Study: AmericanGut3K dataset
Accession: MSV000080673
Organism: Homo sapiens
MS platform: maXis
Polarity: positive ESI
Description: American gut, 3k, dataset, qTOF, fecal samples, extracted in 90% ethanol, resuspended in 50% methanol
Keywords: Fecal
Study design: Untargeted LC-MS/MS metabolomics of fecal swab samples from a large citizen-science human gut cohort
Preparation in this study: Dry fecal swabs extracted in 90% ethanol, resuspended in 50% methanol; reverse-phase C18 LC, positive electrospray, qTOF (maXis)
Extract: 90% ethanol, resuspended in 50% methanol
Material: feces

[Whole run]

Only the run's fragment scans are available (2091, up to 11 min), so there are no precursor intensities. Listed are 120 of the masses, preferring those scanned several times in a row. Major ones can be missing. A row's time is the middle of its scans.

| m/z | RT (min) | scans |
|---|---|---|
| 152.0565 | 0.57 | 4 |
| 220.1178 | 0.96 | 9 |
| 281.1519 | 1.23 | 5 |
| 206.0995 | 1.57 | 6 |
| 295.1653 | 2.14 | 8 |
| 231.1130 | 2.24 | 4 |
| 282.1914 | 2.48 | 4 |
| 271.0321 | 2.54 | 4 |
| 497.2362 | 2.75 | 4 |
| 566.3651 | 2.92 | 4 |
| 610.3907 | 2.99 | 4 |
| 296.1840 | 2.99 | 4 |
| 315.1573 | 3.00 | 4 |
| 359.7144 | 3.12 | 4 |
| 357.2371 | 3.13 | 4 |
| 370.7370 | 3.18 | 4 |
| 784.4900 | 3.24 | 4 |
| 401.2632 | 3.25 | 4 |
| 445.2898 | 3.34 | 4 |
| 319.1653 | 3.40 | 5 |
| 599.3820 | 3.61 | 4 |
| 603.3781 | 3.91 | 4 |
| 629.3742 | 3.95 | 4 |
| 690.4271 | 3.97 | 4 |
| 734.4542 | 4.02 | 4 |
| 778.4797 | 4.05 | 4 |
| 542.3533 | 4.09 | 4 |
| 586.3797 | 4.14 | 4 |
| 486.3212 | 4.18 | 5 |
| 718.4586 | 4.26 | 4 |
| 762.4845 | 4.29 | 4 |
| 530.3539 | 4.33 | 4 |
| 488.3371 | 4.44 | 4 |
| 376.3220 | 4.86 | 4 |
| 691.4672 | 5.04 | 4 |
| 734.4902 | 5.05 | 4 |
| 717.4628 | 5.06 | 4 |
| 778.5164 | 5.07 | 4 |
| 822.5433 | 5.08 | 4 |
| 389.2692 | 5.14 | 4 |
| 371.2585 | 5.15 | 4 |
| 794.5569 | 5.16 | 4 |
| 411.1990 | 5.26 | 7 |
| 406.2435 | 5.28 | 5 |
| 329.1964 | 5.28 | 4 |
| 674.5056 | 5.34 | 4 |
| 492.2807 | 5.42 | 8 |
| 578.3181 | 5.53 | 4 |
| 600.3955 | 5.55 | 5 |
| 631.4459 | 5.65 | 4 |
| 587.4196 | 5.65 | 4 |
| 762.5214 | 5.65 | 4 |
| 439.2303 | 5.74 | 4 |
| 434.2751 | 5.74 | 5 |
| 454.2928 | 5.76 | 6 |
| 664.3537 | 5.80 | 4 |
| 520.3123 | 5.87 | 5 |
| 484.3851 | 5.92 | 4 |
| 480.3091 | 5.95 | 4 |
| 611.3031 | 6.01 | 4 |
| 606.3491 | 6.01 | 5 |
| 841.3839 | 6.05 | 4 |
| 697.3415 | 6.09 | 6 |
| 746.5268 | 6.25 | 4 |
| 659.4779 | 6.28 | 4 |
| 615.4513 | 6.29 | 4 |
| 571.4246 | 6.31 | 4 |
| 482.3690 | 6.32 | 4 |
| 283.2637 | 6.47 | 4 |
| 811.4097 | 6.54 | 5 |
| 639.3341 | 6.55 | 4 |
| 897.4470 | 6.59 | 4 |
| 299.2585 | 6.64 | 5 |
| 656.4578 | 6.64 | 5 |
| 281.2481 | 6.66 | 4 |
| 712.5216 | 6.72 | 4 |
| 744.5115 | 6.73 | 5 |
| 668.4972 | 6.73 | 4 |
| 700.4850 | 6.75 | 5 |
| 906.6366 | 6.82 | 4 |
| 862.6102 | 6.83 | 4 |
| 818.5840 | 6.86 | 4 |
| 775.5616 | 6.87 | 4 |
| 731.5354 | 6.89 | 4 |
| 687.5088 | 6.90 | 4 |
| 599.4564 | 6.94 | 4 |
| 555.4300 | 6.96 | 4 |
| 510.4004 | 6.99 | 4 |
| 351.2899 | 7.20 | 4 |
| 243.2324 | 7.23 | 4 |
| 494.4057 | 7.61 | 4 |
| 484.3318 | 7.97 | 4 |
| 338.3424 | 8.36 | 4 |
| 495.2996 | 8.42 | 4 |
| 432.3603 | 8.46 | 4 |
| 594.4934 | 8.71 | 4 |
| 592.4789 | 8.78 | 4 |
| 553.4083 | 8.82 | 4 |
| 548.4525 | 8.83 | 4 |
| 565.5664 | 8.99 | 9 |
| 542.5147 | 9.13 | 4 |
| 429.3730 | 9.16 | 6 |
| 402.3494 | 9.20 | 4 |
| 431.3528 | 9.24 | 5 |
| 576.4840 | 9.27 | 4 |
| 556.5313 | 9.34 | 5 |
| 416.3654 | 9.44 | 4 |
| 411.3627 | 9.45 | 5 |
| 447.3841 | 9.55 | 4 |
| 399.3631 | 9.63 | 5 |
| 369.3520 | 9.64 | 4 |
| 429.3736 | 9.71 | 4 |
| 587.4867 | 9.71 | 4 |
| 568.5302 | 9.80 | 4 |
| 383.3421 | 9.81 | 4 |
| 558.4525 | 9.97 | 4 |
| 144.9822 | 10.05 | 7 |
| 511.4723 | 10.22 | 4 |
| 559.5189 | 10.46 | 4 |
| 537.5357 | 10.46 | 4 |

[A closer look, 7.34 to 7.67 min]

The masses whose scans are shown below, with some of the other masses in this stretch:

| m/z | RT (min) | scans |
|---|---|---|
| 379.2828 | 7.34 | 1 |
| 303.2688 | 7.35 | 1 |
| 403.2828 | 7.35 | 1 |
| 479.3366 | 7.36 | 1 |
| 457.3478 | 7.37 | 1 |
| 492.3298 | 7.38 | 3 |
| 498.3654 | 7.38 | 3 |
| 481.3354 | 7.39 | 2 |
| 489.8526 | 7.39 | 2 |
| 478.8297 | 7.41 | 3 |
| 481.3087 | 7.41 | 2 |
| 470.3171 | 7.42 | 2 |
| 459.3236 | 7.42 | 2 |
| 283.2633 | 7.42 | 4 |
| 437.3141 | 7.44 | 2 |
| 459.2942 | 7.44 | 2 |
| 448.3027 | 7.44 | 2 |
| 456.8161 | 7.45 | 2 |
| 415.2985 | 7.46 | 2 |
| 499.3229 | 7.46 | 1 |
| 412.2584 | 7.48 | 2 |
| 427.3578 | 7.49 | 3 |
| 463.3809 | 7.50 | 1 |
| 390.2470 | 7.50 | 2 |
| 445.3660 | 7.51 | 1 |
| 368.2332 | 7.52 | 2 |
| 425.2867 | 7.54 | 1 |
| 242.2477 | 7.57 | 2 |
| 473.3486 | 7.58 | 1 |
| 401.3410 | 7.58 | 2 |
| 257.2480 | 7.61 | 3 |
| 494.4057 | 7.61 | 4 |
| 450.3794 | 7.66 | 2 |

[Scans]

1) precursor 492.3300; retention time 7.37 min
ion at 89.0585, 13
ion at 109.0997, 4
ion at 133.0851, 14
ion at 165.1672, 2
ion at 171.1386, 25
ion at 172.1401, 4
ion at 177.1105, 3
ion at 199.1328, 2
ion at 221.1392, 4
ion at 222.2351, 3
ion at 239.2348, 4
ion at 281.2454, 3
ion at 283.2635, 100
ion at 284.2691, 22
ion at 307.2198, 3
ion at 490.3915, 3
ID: Tentative composition C28H46NO6+. A better scan would help confirm this. (p = 0.80).
Peaks: 171.1386 C10H19O2+ | 283.2635 C18H35O2+

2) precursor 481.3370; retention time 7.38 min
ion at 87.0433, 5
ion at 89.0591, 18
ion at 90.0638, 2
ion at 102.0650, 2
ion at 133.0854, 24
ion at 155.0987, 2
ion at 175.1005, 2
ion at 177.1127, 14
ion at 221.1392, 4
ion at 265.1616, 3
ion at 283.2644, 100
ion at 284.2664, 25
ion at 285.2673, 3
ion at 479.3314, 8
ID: Small ions: 89.0591 C4H9O2+, 87.0433 C4H7O2+. Possible markers: 89.0591 (polyethylene glycol unit). No confident formula. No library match.

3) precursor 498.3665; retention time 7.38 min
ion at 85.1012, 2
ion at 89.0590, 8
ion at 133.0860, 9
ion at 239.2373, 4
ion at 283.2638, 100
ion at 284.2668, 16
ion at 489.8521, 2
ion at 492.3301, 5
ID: Tentative composition C32H49O4+. What was isolated is the M+1 isotope of that ion. (p = 0.55)

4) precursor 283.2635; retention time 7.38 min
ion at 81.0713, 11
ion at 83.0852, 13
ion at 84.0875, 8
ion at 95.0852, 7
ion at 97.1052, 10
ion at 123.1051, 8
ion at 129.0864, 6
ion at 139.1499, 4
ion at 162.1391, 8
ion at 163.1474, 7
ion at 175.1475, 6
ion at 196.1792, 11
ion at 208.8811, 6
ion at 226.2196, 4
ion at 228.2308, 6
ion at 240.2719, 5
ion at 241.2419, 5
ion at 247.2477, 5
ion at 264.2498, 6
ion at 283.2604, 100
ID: Likely formula C18H34O2 ([M+H]+, ion C18H35O2+).

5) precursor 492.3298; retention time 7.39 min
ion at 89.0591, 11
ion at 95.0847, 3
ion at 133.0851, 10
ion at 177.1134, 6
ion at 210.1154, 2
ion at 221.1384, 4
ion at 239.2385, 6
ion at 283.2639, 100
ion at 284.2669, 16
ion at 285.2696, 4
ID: Tentative composition C28H46NO6+. A better scan would help confirm this. (p = 0.61).
Peaks: 283.2639 C18H35O2+

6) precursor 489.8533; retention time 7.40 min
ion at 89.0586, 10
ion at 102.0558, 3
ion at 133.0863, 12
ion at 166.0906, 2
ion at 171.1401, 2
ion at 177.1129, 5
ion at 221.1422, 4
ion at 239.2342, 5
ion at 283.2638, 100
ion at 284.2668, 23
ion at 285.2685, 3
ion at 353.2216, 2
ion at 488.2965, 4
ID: Small ions: 89.0586 C4H9O2+. No confident formula. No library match.

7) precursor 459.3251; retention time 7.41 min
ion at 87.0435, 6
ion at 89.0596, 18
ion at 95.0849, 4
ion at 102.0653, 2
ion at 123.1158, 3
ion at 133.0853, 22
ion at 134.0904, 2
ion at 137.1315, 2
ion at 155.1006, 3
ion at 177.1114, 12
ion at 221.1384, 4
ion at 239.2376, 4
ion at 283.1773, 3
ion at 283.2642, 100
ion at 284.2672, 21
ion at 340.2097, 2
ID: Tentative composition C30H44NaO2+. Another ion of the same compound would help confirm this. (p = 0.51).
Peaks: 87.0435 C4H7O2+ | 239.2376 C16H31O+ | 283.2642 C18H35O2+

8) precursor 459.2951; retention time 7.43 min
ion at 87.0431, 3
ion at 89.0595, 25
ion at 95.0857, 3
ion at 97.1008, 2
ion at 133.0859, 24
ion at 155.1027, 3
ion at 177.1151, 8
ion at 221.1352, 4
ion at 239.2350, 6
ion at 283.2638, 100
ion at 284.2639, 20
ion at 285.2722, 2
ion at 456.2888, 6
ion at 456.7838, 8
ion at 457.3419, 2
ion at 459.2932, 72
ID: Tentative composition C24H43O8+. A better scan would help confirm this. (p = 0.80).
Peaks: 89.0595 C4H9O2+ | 239.2350 C16H31O+ | 283.2638 C18H35O2+ | 459.2932 precursor

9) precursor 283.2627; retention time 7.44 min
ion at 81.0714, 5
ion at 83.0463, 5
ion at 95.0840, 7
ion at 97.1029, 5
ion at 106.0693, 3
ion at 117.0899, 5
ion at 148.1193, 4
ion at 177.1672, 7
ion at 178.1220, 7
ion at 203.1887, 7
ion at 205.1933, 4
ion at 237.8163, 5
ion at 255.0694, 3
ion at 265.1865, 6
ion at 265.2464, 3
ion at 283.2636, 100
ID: Likely formula C18H34O2 ([M+H]+, ion C18H35O2+).

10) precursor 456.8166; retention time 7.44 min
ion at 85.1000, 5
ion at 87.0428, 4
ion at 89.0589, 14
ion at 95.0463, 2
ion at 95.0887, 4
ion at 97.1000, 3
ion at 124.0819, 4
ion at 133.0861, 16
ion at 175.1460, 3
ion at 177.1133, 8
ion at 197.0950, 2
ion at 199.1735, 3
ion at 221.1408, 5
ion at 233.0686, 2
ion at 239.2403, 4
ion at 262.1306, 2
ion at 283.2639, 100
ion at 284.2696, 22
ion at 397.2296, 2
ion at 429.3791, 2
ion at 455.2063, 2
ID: Small ions: 89.0589 C4H9O2+. No confident formula. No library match.

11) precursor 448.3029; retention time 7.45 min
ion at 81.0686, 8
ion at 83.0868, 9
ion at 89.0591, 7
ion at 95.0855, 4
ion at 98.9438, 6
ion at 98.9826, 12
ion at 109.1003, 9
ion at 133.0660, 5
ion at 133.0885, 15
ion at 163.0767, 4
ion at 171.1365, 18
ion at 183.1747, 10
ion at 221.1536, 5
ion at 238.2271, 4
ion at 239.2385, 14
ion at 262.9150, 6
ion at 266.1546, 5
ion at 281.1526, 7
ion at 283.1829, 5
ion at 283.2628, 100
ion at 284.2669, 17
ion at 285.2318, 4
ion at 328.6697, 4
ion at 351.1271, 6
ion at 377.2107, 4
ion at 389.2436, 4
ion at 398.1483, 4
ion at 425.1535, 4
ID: Tentative composition C26H42NO5+. A better scan would help confirm this. (p = 0.78).
Peaks: 109.1003 C8H13+ | 171.1365 C10H19O2+ | 183.1747 C12H23O+ | 221.1536 C14H21O2+ | 283.2628 C18H35O2+

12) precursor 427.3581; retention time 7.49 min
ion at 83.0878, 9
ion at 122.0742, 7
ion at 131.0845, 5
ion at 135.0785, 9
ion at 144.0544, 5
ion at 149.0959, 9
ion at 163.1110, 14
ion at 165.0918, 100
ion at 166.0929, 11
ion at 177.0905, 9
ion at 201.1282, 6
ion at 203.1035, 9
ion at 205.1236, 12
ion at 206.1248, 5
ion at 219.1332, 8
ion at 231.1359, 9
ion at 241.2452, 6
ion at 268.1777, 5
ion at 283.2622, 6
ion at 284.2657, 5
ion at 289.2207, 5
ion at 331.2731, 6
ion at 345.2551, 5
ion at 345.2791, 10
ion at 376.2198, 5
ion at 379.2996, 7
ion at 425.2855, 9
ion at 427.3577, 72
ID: Tentative composition C29H47O2+. A better scan would help confirm this.

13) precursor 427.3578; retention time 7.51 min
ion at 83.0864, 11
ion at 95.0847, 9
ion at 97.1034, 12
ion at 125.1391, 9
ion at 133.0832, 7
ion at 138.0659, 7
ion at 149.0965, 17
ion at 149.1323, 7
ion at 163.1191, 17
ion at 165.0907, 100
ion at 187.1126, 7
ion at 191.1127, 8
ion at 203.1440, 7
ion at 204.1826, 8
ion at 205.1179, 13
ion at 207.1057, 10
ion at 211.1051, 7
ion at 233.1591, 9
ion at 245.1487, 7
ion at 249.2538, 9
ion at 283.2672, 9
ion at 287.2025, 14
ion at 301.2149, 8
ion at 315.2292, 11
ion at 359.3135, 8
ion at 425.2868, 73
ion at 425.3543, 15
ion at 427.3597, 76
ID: Small ions: 149.1323 C11H17+, 149.0965 C10H13O+, 95.0847 C7H11+, 83.0864 C6H11+. No confident formula. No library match.

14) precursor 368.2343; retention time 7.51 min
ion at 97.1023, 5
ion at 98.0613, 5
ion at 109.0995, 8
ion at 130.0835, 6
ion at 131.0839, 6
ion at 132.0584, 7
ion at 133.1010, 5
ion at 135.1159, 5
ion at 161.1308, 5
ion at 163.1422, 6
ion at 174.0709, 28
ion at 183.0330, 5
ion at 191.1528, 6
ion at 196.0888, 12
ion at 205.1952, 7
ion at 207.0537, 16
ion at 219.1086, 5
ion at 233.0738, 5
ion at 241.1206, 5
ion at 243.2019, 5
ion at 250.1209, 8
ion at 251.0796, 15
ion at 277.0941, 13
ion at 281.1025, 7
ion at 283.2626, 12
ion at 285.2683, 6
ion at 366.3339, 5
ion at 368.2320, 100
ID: Small ions: 135.1159 C10H15+. No confident formula. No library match.

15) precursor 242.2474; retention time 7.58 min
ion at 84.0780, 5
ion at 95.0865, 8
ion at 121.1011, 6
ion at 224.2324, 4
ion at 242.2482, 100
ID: Tentative composition C15H32NO+. A better scan would help confirm this.

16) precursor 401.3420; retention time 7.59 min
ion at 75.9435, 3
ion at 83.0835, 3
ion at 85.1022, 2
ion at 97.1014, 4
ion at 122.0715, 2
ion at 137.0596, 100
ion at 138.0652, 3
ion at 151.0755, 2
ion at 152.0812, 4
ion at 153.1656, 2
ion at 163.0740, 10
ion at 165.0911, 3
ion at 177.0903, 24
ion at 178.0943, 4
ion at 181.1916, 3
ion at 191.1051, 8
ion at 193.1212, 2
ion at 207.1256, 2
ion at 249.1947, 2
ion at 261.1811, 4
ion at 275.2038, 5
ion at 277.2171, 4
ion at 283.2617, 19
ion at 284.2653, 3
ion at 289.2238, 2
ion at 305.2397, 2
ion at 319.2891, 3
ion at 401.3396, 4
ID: Likely formula C27H44O2 ([M+H]+, ion C27H45O2+). (p = 0.73).
Peaks: 137.0596 C8H9O2+ | 163.0740 C10H11O2+ | 177.0903 C11H13O2+ | 191.1051 C12H15O2+ | 283.2617 C18H35O2+ | 401.3396 precursor

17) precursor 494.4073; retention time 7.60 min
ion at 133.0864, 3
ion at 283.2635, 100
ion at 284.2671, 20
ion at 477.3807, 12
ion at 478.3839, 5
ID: Ion formula C26H56NO7+; adduct and structure open. Some main peaks are unassigned, so the spectrum may be mixed.

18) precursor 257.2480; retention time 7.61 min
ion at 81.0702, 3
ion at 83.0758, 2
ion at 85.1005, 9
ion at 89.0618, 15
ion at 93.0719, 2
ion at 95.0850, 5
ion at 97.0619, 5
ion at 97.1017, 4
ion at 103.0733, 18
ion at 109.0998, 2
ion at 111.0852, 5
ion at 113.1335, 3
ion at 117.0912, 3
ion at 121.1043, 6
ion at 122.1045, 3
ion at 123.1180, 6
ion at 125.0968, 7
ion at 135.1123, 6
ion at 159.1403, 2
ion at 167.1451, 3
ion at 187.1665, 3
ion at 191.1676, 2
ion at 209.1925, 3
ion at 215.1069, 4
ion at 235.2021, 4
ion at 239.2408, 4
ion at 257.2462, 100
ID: Likely formula C16H32O2 ([M+H]+, ion C16H33O2+).

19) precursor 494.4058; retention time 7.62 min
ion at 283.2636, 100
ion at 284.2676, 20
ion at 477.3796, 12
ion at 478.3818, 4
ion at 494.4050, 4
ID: Ion formula C26H56NO7+; adduct and structure open. Some main peaks are unassigned, so the spectrum may be mixed.

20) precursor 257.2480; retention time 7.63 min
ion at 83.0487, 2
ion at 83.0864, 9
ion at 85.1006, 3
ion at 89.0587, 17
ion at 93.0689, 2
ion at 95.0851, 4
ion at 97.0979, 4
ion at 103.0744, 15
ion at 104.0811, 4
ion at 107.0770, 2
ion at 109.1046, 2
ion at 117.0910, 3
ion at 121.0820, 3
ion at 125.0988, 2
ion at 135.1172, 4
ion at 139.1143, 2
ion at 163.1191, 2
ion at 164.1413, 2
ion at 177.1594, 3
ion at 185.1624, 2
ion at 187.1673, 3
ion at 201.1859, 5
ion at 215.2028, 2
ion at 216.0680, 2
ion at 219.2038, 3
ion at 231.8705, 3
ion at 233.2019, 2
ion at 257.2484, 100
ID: Ion formula C16H33O2+; adduct and structure open. (p = 1.00). Class: Fatty Acyls.
Peaks: 83.0487 C5H7O+ | 83.0864 C6H11+ | 85.1006 C6H13+ | 93.0689 C7H9+ | 95.0851 C7H11+ | 103.0744 C5H11O2+ | 117.0910 C6H13O2+ | 135.1172 C10H15+ | 257.2484 precursor

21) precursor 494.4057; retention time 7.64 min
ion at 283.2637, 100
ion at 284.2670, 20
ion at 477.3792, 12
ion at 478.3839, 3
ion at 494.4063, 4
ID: Ion formula C26H56NO7+; adduct and structure open. Some main peaks are unassigned, so the spectrum may be mixed.

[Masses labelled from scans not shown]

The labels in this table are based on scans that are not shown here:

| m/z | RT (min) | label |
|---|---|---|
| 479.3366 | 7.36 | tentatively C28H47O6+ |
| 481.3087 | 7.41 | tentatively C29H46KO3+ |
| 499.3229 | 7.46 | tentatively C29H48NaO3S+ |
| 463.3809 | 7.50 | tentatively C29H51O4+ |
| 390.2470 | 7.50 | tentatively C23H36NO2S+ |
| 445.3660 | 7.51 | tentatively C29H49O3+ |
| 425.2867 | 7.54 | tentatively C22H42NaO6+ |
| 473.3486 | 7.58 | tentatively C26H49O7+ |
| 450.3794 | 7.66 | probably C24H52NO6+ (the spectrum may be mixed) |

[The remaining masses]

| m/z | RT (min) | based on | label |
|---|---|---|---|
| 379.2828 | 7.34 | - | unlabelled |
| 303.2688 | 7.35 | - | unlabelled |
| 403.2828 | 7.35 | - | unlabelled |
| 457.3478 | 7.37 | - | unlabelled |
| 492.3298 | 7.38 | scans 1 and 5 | tentatively C28H46NO6+ |
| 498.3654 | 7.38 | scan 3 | perhaps an isotope peak of C32H49O4+ |
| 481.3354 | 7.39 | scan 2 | unlabelled |
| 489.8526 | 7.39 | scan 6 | unlabelled |
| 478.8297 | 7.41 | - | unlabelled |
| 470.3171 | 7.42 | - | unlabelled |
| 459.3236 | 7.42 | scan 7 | tentatively C30H44NaO2+ |
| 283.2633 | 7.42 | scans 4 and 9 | probably C18H34O2 [M+H]+ |
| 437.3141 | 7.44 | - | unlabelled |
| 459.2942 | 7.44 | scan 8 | tentatively C24H43O8+ |
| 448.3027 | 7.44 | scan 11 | tentatively C26H42NO5+ |
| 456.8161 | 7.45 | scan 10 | unlabelled |
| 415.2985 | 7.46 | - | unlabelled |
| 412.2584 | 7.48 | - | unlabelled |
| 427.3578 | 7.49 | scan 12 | tentatively C29H47O2+ |
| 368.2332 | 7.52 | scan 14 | unlabelled |
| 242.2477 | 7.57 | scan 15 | tentatively C15H32NO+ |
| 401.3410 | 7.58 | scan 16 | probably C27H44O2 [M+H]+ |
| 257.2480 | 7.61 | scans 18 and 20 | probably C16H32O2 [M+H]+ |
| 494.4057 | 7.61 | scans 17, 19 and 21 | probably C26H56NO7+ (the spectrum may be mixed) |